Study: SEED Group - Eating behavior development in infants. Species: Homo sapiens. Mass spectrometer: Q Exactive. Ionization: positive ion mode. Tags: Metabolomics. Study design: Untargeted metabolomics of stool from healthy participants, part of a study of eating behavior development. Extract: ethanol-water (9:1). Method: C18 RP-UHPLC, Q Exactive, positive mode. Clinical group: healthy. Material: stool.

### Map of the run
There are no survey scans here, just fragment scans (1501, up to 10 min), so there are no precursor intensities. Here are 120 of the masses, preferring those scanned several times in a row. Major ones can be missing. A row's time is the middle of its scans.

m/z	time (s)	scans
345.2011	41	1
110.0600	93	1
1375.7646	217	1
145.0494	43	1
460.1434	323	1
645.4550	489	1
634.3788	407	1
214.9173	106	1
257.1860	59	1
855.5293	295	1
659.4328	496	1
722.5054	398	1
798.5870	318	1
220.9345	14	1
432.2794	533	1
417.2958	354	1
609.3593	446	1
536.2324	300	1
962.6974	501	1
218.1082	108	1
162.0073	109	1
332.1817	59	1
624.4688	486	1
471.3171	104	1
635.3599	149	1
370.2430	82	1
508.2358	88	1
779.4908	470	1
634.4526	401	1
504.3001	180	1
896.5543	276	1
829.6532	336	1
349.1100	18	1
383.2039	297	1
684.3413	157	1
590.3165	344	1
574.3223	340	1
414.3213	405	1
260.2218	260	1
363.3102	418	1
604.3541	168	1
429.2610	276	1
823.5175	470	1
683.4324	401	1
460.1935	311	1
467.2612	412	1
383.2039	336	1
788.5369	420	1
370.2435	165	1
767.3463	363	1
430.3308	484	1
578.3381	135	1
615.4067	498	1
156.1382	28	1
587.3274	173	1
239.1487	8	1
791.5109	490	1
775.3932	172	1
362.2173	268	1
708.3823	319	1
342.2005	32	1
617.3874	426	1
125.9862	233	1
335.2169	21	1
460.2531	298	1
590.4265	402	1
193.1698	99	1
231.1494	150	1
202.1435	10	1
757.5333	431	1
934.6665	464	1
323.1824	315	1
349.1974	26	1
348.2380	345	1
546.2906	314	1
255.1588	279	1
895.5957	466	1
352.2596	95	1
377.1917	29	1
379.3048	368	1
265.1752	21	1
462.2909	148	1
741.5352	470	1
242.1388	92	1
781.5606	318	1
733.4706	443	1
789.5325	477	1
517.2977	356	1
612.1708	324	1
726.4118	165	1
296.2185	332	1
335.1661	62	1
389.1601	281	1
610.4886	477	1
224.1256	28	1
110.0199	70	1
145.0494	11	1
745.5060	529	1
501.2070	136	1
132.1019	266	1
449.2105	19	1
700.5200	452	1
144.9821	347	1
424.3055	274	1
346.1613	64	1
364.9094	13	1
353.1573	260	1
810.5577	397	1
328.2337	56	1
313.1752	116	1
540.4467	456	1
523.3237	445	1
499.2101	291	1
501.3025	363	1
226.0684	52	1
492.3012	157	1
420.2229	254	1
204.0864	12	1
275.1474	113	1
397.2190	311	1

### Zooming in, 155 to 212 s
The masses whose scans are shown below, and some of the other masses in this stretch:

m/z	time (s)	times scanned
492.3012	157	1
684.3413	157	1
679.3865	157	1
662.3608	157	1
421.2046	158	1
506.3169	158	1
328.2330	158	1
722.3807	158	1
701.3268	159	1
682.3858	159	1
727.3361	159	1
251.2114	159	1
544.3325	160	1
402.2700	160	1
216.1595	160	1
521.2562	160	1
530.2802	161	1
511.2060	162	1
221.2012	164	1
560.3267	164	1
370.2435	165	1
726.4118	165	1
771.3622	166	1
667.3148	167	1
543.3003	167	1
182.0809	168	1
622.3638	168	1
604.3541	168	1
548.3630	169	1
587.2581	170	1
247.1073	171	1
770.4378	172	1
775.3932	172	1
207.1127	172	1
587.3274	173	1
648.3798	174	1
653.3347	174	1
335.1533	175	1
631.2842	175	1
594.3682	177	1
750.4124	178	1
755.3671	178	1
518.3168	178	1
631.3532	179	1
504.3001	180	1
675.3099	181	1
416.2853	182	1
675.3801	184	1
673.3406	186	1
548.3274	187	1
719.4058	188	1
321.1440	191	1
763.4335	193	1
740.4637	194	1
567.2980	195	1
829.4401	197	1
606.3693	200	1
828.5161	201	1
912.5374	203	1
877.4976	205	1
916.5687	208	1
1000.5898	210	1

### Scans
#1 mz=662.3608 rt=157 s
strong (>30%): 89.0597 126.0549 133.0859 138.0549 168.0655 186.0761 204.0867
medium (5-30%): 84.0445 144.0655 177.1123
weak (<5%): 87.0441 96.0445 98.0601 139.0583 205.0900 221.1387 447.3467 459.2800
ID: Ion formula probably C28H56NO16+. This ion alone may not settle the call.
Peak formulas, by exact mass: 84.0445 C4H6NO+ | 87.0441 C4H7O2+ | 89.0597 C4H9O2+ | 126.0549 C6H8NO2+ | 138.0549 C7H8NO2+ | 144.0655 C6H10NO3+ | 168.0655 C8H10NO3+ | 177.1123 C8H17O4+ | 186.0761 C8H12NO4+ | 204.0867 C8H14NO5+ | 459.2800 C20H43O11+

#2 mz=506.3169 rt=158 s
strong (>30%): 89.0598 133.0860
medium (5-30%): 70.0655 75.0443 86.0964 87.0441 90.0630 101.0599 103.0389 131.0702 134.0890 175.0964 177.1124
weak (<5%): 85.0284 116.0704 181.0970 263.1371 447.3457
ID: The ion is C21H48NO12+.
Peak formulas, by exact mass: 75.0443 C3H7O2+ | 85.0284 C4H5O2+ | 87.0441 C4H7O2+ | 89.0598 C4H9O2+ | 101.0599 C5H9O2+ | 103.0389 C4H7O3+ | 131.0702 C6H11O3+ | 175.0964 C8H15O4+ | 177.1124 C8H17O4+

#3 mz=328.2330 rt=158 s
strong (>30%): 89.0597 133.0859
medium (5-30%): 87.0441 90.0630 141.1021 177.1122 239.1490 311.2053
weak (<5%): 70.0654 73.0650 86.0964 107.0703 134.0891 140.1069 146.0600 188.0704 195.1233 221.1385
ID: Likely formula C14H30O7 ([M+NH4]+, ion C14H34NO7+). Class: Organooxygen compounds.
Peak formulas, by exact mass: 73.0650 C4H9O+ | 87.0441 C4H7O2+ | 89.0597 C4H9O2+ | 177.1122 C8H17O4+ | 239.1490 C10H23O6+ loss of C4H11NO | 311.2053 C14H31O7+ loss of NH3
Possible structures for C14H30O7 [M+NH4]+ (probability): CCOCCOCCOCCOCCOCCOCCO, p=0.48 | CCC(O)COCCOCCOCCOCCOCCO, p=0.03 | not listed, p=0.49

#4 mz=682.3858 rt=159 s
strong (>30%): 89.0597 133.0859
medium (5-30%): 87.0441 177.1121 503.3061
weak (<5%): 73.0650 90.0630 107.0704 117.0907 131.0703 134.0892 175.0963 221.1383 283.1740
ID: Likely formula C28H56O17 ([M+NH4]+, ion C28H60NO17+). Class: Organooxygen compounds.
Peak formulas, by exact mass: 87.0441 C4H7O2+ | 89.0597 C4H9O2+ | 177.1121 C8H17O4+ | 503.3061 C22H47O12+
Possible structures for C28H56O17 [M+NH4]+ (probability): OCCOCCOCCOCCOCCOCCOCCOCCOCCOCCOCCOC1OC(CO)C(O)C(O)C1O (in silico), p=0.16 | not listed, p=0.84

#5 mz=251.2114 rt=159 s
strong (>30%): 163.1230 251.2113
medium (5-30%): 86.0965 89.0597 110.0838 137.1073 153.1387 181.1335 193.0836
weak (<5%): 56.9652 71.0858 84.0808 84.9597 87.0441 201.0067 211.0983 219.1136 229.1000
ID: Ion formula probably C15H27N2O+.
Peak formulas, by exact mass: 71.0858 C5H11+ | 84.0808 C5H10N+ | 86.0965 C5H12N+ | 137.1073 C8H13N2+ | 153.1387 C9H17N2+ loss of C6H10O | 163.1230 C10H15N2+ loss of C5H12O | 181.1335 C10H17N2O+ loss of C5H10 | 251.2113 precursor

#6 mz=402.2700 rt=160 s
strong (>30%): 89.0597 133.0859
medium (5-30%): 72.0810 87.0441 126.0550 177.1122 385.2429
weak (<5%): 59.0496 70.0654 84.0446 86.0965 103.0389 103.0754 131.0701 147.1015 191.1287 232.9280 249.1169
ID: Likely formula C17H36O9 ([M+NH4]+, ion C17H40NO9+). Class: Organooxygen compounds.
Peak formulas, by exact mass: 59.0496 C3H7O+ | 87.0441 C4H7O2+ | 89.0597 C4H9O2+ | 103.0389 C4H7O3+ | 131.0701 C6H11O3+ | 177.1122 C8H17O4+ | 385.2429 C17H37O9+ loss of NH3
Possible structures for C17H36O9 [M+NH4]+ (probability): COCCOCCOCCOCCOCCOCCOCCOCCO, p=0.23 | OCCOCCOCCOCCCOCCOCCOCCOCCO (in silico), p=0.06 | OCCOCCOCCCOCCOCCOCCOCCOCCO (in silico), p=0.03 | not listed, p=0.68

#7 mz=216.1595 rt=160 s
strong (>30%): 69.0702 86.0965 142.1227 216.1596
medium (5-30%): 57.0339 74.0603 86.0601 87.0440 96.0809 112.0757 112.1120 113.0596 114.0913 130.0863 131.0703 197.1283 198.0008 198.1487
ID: Likely formula C11H21NO3 ([M+H]+, ion C11H22NO3+).
Peak formulas, by exact mass: 57.0339 C3H5O+ | 69.0702 C5H9+ | 74.0603 C3H8NO+ | 86.0601 C4H8NO+ | 86.0965 C5H12N+ | 87.0440 C4H7O2+ | 96.0809 C6H10N+ | 112.0757 C6H10NO+ | 112.1120 C7H14N+ | 113.0596 C6H9O2+ | 114.0913 C6H12NO+ | 130.0863 C6H12NO2+ loss of C5H10O | 131.0703 C6H11O3+ loss of C5H11N | 142.1227 C8H16NO+ loss of C3H6O2 | 198.1487 C11H20NO2+ loss of H2O | 216.1596 precursor

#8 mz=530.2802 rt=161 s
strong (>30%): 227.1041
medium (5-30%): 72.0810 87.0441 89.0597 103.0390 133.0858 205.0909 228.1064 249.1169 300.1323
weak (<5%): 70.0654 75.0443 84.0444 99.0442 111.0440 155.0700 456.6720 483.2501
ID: Small ions: 103.0390 C4H7O3+, 89.0597 C4H9O2+, 87.0441 C4H7O2+, 72.0810 C4H10N+.

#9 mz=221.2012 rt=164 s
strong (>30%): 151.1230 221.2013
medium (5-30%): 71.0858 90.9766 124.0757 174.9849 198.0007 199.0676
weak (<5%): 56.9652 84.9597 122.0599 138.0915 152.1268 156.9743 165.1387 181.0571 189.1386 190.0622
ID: Likely formula C14H24N2 ([M+H]+, ion C14H25N2+).

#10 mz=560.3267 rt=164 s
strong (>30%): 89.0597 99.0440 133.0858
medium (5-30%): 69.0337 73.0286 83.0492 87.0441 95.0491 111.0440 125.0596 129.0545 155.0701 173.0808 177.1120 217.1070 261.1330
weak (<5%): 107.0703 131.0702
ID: Likely formula C24H46O13 ([M+NH4]+, ion C24H50NO13+).
Peak formulas, by exact mass: 69.0337 C4H5O+ | 73.0286 C3H5O2+ | 83.0492 C5H7O+ | 87.0441 C4H7O2+ | 89.0597 C4H9O2+ | 95.0491 C6H7O+ | 99.0440 C5H7O2+ | 107.0703 C4H11O3+ | 111.0440 C6H7O2+ | 125.0596 C7H9O2+ | 129.0545 C6H9O3+ | 131.0702 C6H11O3+ | 155.0701 C8H11O3+ | 173.0808 C8H13O4+ | 177.1120 C8H17O4+ | 217.1070 C10H17O5+ | 261.1330 C12H21O6+

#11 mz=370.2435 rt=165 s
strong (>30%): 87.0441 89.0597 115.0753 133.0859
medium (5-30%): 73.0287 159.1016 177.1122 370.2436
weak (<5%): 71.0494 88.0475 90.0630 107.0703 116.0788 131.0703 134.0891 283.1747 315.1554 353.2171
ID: Likely formula C16H32O8 ([M+NH4]+, ion C16H36NO8+).
Peak formulas, by exact mass: 73.0287 C3H5O2+ | 87.0441 C4H7O2+ | 89.0597 C4H9O2+ | 115.0753 C6H11O2+ | 159.1016 C8H15O3+ | 177.1122 C8H17O4+ | 370.2436 precursor

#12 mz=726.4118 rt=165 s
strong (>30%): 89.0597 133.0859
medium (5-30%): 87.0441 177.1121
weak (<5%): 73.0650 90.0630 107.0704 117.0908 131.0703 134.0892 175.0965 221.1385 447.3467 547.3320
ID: Likely formula C30H60O18 ([M+NH4]+, ion C30H64NO18+). Class: Organooxygen compounds.
Peak formulas, by exact mass: 87.0441 C4H7O2+ | 89.0597 C4H9O2+ | 177.1121 C8H17O4+
Possible structures for C30H60O18 [M+NH4]+ (probability): OCCOCCOCCOCCOCCOCCOCCOCCOCCOCCOCCOCCOC1OC(CO)C(O)C(O)C1O (in silico), p=0.18 | not listed, p=0.82

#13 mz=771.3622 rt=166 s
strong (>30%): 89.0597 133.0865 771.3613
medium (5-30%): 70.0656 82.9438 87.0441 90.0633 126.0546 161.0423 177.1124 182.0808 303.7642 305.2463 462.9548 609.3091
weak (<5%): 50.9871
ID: Mass differences fit C6H10O5 to 609.3091. Small ions: 89.0597 C4H9O2+, 87.0441 C4H7O2+, 70.0656 C4H8N+.

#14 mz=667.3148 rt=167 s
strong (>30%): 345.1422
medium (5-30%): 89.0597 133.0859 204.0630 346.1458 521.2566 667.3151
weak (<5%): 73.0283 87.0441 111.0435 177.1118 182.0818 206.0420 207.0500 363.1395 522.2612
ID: Tentative formulas, best first: C41H44N2NaO5+, score 0.28. Mass differences fit C6H10O4 to 521.2566. Small ions: 89.0597 C4H9O2+.

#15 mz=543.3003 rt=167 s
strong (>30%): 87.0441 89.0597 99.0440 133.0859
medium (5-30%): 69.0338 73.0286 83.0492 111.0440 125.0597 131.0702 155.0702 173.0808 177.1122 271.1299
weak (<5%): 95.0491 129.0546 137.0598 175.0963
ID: Comes out with scan 10, and together they fit one molecule, C24H46O13, as [M+NH4]+ there and [M+H]+ here. That would make the ion C24H47O13+.
Peak formulas, by exact mass: 69.0338 C4H5O+ | 73.0286 C3H5O2+ | 83.0492 C5H7O+ | 87.0441 C4H7O2+ | 89.0597 C4H9O2+ | 95.0491 C6H7O+ | 99.0440 C5H7O2+ | 111.0440 C6H7O2+ | 125.0597 C7H9O2+ | 129.0546 C6H9O3+ | 131.0702 C6H11O3+ | 155.0702 C8H11O3+ | 173.0808 C8H13O4+ | 177.1122 C8H17O4+

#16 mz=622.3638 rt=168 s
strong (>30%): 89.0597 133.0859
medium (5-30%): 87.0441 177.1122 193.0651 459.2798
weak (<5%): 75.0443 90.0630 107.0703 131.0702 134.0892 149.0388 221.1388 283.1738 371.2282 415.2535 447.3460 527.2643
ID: Likely formula C26H52O15 ([M+NH4]+, ion C26H56NO15+).
Peak formulas, by exact mass: 87.0441 C4H7O2+ | 89.0597 C4H9O2+ | 177.1122 C8H17O4+ | 193.0651 C14H9O+ | 459.2798 C20H43O11+
Possible structures for C26H52O15 [M+NH4]+ (probability): CC1OC(OCCOCCOCCOCCOCCOCCOCCOCCOCCOCCO)C(O)C(O)C1O (in silico), p=0.08 | O=C(CO)OCCOCCOCCOCCOCCOCCOCCOCCOCCOCCOCCOCCO, p=0.04 | O=C(CCOCCOCCOCCOCCOCCOCCOCCOCCOCCOCCO)OCC(O)CO (in silico), p=0.03 | not listed, p=0.85

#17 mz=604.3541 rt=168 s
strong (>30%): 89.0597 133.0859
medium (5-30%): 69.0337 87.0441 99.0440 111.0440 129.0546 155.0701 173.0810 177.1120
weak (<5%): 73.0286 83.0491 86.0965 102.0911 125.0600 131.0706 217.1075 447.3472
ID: Likely formula C26H50O14 ([M+NH4]+, ion C26H54NO14+).
Peak formulas, by exact mass: 69.0337 C4H5O+ | 73.0286 C3H5O2+ | 87.0441 C4H7O2+ | 89.0597 C4H9O2+ | 99.0440 C5H7O2+ | 111.0440 C6H7O2+ | 129.0546 C6H9O3+ | 155.0701 C8H11O3+ | 173.0810 C8H13O4+ | 177.1120 C8H17O4+ | 217.1075 C10H17O5+

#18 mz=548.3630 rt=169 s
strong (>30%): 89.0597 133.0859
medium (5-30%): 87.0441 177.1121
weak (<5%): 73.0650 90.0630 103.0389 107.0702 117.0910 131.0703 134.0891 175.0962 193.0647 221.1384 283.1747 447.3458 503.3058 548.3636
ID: Likely formula C24H50O12 ([M+NH4]+, ion C24H54NO12+). Class: Organooxygen compounds.
Peak formulas, by exact mass: 87.0441 C4H7O2+ | 89.0597 C4H9O2+ | 103.0389 C4H7O3+ | 177.1121 C8H17O4+ | 503.3058 C22H47O12+ loss of C2H7N | 548.3636 precursor
Possible structures for C24H50O12 [M+NH4]+ (probability): CCOCCOCCOCCOCCOCCOCCOCCOCCOCCOCCOCCO (in silico), p=0.13 | not listed, p=0.87

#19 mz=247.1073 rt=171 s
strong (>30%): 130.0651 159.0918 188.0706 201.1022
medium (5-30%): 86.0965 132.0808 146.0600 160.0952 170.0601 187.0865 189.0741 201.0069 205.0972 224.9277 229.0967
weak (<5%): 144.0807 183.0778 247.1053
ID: Putatively N-Acetyltryptophan (C13H14N2O3, [M+H]+): CC(=O)NC(Cc1c[nH]c2ccccc12)C(=O)O. Belongs to Organic acids and derivatives > Carboxylic acids and derivatives.
Peak formulas, by exact mass: 130.0651 C9H8N+ indolylmethyl (quinolinium) | 132.0808 C9H10N+ from *Cc1c[nH]c2ccccc12 | 144.0807 C10H10N+ | 146.0600 C9H8NO+ | 159.0918 C10H11N2+ tryptophan immonium | 170.0601 C11H8NO+ loss of C2H7NO2 | 187.0865 C11H11N2O+ loss of C2H4O2 | 188.0706 C11H10NO2+ from *C(Cc1c[nH]c2ccccc12)C(=O)O | 201.1022 C12H13N2O+ loss of CH2O2 | 205.0972 C11H13N2O2+ loss of C2H2O | 229.0967 C13H13N2O2+ loss of H2O | 247.1053 precursor

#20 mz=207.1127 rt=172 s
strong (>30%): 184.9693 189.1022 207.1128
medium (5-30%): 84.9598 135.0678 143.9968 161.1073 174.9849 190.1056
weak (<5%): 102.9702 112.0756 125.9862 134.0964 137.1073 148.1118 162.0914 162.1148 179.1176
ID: The ion is C11H15N2O2+. Some main peaks are unassigned, so the spectrum may be mixed.

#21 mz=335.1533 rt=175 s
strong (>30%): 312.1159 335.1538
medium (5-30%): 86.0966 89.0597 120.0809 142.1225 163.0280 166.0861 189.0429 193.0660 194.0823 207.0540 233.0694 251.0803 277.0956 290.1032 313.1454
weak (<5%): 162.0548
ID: Small ions: 142.1225 C8H16NO+, 120.0809 C8H10N+, 89.0597 C4H9O2+, 86.0966 C5H12N+.

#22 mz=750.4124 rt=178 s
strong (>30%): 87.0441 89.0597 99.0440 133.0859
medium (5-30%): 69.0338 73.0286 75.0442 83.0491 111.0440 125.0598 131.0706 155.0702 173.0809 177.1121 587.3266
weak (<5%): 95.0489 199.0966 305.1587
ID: Likely formula C32H60O18 ([M+NH4]+, ion C32H64NO18+).
Peak formulas, by exact mass: 69.0338 C4H5O+ | 73.0286 C3H5O2+ | 75.0442 C3H7O2+ | 83.0491 C5H7O+ | 87.0441 C4H7O2+ | 89.0597 C4H9O2+ | 95.0489 C6H7O+ | 99.0440 C5H7O2+ | 111.0440 C6H7O2+ | 125.0598 C7H9O2+ | 131.0706 C6H11O3+ | 155.0702 C8H11O3+ | 173.0809 C8H13O4+ | 177.1121 C8H17O4+ | 199.0966 C10H15O4+ | 305.1587 C14H25O7+ | 587.3266 C26H51O14+

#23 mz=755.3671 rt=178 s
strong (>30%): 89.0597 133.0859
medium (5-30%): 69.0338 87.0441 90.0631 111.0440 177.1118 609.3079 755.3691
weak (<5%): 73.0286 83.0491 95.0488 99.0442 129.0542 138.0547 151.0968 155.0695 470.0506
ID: Comes out with scan 22, and the two masses fit one molecule, C32H60O18, as [M+NH4]+ there and [M+Na]+ here. That would make the ion C32H60NaO18+.
Peak formulas, by exact mass: 69.0338 C4H5O+ | 87.0441 C4H7O2+ | 89.0597 C4H9O2+ | 111.0440 C6H7O2+ | 129.0542 C6H9O3+ | 177.1118 C8H17O4+ | 609.3079 C26H50NaO14+ | 755.3691 precursor

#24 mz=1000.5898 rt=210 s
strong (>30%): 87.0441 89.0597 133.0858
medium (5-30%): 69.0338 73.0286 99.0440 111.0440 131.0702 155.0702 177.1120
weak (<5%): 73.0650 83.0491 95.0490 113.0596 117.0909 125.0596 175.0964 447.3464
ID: Small ions: 155.0702 C8H11O3+, 131.0702 C6H11O3+, 111.0440 C6H7O2+, 99.0440 C5H7O2+, 89.0597 C4H9O2+, 87.0441 C4H7O2+, 73.0286 C3H5O2+, 69.0338 C4H5O+.

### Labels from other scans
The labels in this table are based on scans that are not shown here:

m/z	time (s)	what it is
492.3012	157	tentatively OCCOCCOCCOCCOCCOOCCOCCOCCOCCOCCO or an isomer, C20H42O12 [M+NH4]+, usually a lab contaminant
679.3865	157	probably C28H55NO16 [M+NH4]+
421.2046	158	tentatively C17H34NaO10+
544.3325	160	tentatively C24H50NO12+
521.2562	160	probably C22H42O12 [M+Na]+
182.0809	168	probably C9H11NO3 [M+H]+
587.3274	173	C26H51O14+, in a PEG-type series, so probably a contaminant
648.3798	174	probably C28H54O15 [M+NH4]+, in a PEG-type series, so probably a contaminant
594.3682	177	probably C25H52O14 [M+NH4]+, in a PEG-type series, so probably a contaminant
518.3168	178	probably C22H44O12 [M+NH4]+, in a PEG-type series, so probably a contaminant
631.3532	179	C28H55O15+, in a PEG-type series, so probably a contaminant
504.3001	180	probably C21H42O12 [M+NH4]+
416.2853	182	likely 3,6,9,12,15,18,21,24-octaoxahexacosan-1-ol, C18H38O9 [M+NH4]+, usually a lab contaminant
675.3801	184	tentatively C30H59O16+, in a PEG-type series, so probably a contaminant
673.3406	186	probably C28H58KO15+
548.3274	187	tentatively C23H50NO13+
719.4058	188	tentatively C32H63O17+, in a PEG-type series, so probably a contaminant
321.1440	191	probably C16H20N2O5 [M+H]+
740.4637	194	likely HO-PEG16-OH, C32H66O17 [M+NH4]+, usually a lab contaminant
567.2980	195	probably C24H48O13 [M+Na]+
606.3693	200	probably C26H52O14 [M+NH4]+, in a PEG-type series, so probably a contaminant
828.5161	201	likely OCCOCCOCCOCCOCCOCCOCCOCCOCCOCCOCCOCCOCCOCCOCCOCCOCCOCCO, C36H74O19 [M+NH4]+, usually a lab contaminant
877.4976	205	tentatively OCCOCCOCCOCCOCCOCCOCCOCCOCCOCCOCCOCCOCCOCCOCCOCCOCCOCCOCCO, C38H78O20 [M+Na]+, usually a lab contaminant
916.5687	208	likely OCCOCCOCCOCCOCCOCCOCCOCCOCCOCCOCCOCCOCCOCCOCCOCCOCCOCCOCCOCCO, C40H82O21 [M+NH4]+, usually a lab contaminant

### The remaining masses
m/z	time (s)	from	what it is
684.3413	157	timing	probably [M+Na]+ of the molecule that gives 679.3865 (C28H55NO16)
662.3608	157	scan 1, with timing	probably [M+H]+ of the molecule that gives 679.3865 (C28H55NO16)
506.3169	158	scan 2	C21H48NO12+, in a PEG-type series, so probably a contaminant
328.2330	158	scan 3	probably C14H30O7 [M+NH4]+
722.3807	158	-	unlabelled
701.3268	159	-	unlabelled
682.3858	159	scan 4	probably C28H56O17 [M+NH4]+, in a PEG-type series, so probably a contaminant
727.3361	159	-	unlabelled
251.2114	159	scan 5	tentatively C15H27N2O+
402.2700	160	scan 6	probably C17H36O9 [M+NH4]+
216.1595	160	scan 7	probably C11H21NO3 [M+H]+
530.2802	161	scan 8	unlabelled
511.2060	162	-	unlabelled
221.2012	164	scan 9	probably C14H24N2 [M+H]+
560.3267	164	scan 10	probably C24H46O13 [M+NH4]+, in a PEG-type series, so probably a contaminant
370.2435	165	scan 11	probably C16H32O8 [M+NH4]+
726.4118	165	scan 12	probably C30H60O18 [M+NH4]+, in a PEG-type series, so probably a contaminant
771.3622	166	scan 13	unlabelled
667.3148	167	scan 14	unlabelled
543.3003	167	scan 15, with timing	probably [M+H]+ of the molecule that gives 560.3267 (C24H46O13), in a PEG-type series, so probably a contaminant
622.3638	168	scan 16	probably C26H52O15 [M+NH4]+
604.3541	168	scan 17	probably C26H50O14 [M+NH4]+, in a PEG-type series, so probably a contaminant
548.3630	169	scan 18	probably C24H50O12 [M+NH4]+, in a PEG-type series, so probably a contaminant
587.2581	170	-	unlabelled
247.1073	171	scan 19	putatively N-Acetyltryptophan, C13H14N2O3 [M+H]+
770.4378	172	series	likely an ethoxylated polymer, in a series 44.026 Da apart in neutral mass
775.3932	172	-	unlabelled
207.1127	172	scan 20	probably C11H15N2O2+ (the spectrum may be mixed)
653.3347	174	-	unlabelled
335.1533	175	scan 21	unlabelled
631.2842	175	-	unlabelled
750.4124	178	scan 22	probably C32H60O18 [M+NH4]+
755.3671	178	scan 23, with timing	probably [M+Na]+ of the molecule that gives 750.4124 (C32H60O18)
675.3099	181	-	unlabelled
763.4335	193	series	likely an ethoxylated polymer, in a series 44.026 Da apart in neutral mass
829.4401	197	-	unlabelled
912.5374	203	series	likely an ethoxylated polymer, in a series 44.026 Da apart in neutral mass
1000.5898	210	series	likely an ethoxylated polymer, in a series 44.026 Da apart in neutral mass

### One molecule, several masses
- At 157 s, 3 masses probably come from one molecule, C28H55NO16: 679.3865 [M+NH4]+, 662.3608 [M+H]+ and 684.3413 [M+Na]+.
- At 164 s, 2 masses probably come from one molecule, C24H46O13, in a PEG-type series, so probably a contaminant: 560.3267 [M+NH4]+ and 543.3003 [M+H]+.
- At 178 s, 2 masses probably come from one molecule, C32H60O18: 750.4124 [M+NH4]+ and 755.3671 [M+Na]+.